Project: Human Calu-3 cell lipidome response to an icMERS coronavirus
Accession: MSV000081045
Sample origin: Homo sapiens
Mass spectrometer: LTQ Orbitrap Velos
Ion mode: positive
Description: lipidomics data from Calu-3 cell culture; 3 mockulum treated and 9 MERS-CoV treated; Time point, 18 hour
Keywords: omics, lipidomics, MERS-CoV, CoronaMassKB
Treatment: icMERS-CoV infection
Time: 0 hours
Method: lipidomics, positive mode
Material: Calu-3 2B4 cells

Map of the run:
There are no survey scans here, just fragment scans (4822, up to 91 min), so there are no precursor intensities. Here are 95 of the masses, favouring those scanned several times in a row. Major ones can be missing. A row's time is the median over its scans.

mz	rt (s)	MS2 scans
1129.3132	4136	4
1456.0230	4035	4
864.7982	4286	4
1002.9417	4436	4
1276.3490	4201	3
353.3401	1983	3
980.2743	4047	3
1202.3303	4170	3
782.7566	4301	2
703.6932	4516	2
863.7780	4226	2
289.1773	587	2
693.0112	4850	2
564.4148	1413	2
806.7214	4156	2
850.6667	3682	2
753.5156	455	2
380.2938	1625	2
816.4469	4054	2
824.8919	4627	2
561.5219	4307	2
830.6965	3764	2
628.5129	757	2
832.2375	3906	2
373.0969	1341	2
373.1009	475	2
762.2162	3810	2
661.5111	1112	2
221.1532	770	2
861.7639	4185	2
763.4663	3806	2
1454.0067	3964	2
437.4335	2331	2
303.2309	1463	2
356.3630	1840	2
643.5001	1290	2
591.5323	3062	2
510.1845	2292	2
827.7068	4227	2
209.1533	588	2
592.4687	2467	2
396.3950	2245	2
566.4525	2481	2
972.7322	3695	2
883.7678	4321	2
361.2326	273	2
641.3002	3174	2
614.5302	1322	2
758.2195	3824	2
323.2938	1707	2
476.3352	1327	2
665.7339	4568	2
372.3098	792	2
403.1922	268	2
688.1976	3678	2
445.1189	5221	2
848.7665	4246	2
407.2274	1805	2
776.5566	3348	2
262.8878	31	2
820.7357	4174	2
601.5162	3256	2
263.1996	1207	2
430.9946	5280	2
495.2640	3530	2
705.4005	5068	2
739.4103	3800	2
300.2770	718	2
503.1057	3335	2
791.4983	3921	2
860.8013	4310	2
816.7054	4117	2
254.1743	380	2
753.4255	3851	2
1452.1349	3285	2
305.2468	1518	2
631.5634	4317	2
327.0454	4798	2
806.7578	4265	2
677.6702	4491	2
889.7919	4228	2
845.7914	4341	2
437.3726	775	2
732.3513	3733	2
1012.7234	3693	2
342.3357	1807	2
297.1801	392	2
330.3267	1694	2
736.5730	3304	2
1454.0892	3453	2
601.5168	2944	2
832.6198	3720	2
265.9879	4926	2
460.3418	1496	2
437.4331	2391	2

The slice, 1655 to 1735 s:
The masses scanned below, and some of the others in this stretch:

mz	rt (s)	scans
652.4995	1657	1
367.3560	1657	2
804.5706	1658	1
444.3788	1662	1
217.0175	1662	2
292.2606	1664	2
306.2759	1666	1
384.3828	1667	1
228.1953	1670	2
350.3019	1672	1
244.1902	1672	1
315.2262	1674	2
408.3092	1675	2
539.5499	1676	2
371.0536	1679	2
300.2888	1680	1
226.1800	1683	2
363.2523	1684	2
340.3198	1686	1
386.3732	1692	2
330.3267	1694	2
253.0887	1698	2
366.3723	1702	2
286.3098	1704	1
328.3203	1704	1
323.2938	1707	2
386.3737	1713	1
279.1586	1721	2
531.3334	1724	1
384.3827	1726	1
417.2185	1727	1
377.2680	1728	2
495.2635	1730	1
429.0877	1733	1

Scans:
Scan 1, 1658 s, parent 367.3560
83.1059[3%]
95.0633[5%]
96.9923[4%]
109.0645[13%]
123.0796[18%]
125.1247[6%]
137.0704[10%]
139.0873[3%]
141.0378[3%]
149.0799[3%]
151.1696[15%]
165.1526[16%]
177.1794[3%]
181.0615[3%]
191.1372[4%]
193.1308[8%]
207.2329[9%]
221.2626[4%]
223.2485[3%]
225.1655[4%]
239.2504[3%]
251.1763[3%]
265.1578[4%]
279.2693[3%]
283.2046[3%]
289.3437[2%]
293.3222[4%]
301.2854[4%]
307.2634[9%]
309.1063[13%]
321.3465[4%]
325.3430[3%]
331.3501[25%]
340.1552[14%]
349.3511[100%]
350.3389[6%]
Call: Tentative composition C24H47O2+. Much of the strong signal is not assigned to this ion.

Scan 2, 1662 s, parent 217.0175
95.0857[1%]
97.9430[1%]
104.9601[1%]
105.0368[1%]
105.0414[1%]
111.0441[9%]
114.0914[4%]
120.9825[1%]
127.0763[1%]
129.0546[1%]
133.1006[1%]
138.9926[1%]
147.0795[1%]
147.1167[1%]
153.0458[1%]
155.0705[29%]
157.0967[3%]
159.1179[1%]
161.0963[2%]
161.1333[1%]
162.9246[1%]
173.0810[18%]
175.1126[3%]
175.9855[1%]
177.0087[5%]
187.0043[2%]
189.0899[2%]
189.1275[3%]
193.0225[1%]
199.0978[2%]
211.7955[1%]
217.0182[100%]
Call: Small ions: 111.0441 C6H7O2+.

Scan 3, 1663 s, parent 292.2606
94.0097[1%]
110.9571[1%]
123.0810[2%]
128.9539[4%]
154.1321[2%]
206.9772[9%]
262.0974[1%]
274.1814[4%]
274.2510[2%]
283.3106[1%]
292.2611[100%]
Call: Tentative composition C17H35NNaO+. Another ion of the same compound would help confirm this.

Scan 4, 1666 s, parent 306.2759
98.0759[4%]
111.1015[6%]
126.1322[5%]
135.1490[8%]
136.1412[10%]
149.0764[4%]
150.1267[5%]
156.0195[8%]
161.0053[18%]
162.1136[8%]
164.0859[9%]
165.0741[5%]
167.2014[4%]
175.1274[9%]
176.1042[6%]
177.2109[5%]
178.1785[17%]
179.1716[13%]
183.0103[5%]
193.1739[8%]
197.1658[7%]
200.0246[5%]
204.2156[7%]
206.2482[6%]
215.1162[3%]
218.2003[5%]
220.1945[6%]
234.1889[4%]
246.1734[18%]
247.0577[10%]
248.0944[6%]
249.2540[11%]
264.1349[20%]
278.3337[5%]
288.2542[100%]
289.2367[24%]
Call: Tentative composition C18H37NNaO+. Another ion of the same compound would help confirm this. Much of the strong signal is not assigned to this ion.

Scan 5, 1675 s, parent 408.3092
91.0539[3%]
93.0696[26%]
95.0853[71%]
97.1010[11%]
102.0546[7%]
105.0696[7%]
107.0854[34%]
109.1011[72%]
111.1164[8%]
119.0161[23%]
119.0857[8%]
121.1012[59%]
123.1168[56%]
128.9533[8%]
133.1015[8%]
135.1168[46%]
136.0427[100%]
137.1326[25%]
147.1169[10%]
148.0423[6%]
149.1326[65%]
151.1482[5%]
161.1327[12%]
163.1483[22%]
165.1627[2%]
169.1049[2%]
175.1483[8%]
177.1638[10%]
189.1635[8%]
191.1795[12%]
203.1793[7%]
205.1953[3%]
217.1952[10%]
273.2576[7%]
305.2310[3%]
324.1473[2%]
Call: Tentative composition C24H42NO4+. This scan alone may not settle the call.

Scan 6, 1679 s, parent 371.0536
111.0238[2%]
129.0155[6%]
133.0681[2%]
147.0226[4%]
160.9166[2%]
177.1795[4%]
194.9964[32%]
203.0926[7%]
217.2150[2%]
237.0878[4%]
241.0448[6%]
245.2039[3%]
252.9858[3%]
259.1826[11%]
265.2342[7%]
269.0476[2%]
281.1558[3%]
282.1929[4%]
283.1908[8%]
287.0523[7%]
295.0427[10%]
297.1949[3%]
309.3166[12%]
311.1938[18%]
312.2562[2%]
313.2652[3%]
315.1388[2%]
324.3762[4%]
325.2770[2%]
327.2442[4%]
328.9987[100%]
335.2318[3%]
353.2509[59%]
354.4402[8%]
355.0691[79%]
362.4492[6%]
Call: Likely metal adduct ion. This scan alone may not settle the call.

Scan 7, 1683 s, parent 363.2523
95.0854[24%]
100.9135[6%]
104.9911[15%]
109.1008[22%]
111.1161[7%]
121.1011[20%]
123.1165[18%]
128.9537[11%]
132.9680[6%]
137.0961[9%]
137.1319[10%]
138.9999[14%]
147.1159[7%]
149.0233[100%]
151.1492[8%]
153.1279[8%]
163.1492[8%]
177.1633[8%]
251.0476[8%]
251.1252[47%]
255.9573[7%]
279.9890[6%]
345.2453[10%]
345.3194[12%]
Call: Peaks explained: 149.0233 C8H5O3+, 109.1008 C8H13+, 95.0854 C7H11+. Tentatively Diheptyl phthalate, CCCCCCCOC(=O)c1ccccc1C(=O)OCCCCCCC or a related isomer (C22H34O4, [M+H]+). Class: Benzene and substituted derivatives.
Chance of each structure for C22H34O4 [M+H]+:
- Diheptyl phthalate, CCCCCCCOC(=O)c1ccccc1C(=O)OCCCCCCC 9%
- Diisoheptyl phthalate, CC(C)CCCCOC(=O)c1ccccc1C(=O)OCCCCC(C)C 4%
- not listed 87%

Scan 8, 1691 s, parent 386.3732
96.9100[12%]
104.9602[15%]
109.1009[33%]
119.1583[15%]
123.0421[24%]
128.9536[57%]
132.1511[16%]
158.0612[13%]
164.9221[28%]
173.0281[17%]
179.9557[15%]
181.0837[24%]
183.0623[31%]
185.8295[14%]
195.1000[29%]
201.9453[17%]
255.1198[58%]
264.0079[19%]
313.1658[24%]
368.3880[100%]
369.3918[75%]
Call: Ion formula C22H48N3O2+; adduct and structure open. This scan alone may not settle the call.

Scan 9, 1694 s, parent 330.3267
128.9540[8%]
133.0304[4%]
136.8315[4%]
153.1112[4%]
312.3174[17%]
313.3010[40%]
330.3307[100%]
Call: Losses from the precursor: NH3 to 313.3010, H2O to 312.3174.

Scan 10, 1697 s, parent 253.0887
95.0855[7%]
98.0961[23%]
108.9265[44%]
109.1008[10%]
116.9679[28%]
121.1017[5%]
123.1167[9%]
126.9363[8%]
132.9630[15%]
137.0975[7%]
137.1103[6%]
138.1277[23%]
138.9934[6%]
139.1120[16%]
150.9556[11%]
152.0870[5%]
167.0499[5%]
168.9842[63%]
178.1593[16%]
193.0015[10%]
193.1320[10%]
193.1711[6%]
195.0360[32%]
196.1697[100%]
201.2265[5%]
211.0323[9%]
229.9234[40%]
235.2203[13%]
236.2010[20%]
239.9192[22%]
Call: Small ions: 139.1120 C9H15O+, 123.1167 C9H15+, 121.1017 C9H13+, 109.1008 C8H13+, 95.0855 C7H11+.

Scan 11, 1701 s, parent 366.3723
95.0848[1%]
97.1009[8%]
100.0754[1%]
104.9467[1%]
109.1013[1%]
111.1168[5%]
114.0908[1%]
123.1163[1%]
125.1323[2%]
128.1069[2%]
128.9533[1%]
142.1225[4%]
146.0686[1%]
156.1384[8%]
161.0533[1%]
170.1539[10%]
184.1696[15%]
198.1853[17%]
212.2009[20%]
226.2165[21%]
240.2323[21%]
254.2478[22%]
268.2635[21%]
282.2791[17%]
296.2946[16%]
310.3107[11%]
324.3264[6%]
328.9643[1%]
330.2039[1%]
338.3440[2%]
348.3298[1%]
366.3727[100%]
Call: Ion C24H48NO+, likely [M+H]+ of C24H47NO; structure open. Class: Fatty Acyls.

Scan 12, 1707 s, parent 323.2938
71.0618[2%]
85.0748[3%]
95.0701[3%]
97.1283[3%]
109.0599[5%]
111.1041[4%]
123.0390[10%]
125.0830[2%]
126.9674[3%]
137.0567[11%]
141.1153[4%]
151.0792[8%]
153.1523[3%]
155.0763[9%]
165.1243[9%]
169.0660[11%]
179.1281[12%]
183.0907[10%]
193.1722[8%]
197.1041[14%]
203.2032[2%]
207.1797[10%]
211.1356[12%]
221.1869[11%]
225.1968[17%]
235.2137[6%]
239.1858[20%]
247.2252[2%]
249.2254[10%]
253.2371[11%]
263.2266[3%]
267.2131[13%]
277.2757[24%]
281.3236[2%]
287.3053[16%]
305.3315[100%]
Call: Ion formula C21H39O2+; adduct and structure open. This scan alone may not settle the call. Much of the strong signal is not assigned to this ion.

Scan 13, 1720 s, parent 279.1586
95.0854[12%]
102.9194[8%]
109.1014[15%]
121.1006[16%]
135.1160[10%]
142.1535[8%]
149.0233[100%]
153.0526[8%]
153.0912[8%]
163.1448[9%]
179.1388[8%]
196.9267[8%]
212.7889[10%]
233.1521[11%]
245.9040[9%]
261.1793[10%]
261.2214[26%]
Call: Ion C16H23O4+, likely [M+H]+ of C16H22O4; structure open. Class: Benzene and substituted derivatives.
Chance of each structure for C16H22O4 [M+H]+:
- Dibutyl phthalate, CCCCOC(=O)c1ccccc1C(=O)OCCCC 10%
- not listed 90%

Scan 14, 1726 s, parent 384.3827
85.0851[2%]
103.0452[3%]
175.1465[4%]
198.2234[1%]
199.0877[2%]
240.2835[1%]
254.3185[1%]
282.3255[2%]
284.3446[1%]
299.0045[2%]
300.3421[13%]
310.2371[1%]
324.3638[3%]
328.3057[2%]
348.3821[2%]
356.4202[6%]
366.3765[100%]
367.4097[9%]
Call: Tentative composition C24H50NO2+. This scan alone may not settle the call.

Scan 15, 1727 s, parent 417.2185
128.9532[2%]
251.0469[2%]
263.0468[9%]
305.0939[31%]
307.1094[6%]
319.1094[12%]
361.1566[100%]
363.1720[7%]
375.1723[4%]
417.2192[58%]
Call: Ranked ion formulas (unconfirmed): C24H34O4P+, score 0.11. Losses from the precursor: C4H8 to 361.1566.

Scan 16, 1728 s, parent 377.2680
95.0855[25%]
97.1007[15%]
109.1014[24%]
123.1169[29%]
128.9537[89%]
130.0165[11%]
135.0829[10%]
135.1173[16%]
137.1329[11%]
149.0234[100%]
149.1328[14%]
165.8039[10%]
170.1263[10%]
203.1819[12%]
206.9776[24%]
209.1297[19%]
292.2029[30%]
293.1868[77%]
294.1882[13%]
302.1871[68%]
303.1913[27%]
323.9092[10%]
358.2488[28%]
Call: Peaks explained: 149.0234 C8H5O3+, 123.1169 C9H15+, 95.0855 C7H11+. Tentative composition C23H37O4+.

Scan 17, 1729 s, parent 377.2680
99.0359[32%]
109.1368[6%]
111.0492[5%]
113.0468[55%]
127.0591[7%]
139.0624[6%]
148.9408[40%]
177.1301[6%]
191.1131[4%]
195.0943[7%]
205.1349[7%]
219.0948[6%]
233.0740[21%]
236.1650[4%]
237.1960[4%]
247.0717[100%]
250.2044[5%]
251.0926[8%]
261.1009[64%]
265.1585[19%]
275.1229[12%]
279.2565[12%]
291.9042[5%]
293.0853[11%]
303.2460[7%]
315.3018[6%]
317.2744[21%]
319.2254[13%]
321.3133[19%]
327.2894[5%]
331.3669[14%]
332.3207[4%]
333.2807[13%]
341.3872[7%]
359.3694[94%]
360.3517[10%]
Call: Tentative composition C23H37O4+. This scan alone may not settle the call. Much of the strong signal is not assigned to this ion.

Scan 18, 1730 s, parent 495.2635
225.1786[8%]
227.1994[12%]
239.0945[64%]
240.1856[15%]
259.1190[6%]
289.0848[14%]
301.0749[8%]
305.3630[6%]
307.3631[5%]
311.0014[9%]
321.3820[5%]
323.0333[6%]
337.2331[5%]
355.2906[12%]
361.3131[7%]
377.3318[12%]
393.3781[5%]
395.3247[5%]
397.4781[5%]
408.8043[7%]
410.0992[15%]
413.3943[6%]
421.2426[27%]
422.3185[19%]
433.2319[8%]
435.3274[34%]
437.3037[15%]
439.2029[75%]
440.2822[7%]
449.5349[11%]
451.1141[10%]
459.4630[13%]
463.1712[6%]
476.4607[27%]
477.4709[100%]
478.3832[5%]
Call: Tentative composition C28H41NaO4P+. Another ion of the same compound would help confirm this.

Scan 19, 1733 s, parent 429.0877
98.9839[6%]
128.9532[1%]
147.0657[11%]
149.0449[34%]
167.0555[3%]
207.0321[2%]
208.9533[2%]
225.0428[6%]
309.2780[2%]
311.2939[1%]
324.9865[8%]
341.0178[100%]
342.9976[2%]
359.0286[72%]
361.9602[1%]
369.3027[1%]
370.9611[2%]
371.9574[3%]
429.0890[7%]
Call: Likely siloxane background ion.

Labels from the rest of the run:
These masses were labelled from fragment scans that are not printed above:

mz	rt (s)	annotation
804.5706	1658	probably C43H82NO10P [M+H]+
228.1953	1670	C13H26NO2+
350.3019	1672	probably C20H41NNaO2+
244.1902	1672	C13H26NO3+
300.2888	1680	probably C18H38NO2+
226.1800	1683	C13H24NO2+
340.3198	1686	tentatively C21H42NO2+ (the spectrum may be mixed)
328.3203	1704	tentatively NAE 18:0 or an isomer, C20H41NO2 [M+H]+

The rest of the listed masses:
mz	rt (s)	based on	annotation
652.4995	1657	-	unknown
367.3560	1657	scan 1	tentatively C24H47O2+ (the spectrum may be mixed)
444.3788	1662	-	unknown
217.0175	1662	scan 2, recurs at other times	unknown (perhaps background, or a peak's tail)
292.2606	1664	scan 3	tentatively C17H35NNaO+
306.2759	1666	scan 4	tentatively C18H37NNaO+ (the spectrum may be mixed)
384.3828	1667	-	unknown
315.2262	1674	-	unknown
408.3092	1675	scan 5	tentatively C24H42NO4+
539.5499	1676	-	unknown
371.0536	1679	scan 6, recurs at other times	probably a metal adduct ion (perhaps background, or a peak's tail)
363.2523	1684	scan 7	tentatively Diheptyl phthalate or an isomer, C22H34O4 [M+H]+, usually a lab contaminant
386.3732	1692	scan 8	probably C22H48N3O2+
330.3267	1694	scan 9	unknown
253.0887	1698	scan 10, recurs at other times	unknown (perhaps background, or a peak's tail)
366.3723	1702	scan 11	probably C24H47NO [M+H]+
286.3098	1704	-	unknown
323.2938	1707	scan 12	probably C21H39O2+ (the spectrum may be mixed)
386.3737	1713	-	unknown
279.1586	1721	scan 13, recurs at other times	probably C16H22O4 [M+H]+ (perhaps background, or a peak's tail)
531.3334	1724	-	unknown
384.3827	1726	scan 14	tentatively C24H50NO2+
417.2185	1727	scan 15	unknown
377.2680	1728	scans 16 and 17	tentatively C23H37O4+
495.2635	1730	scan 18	tentatively C28H41NaO4P+
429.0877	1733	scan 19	probably a siloxane background ion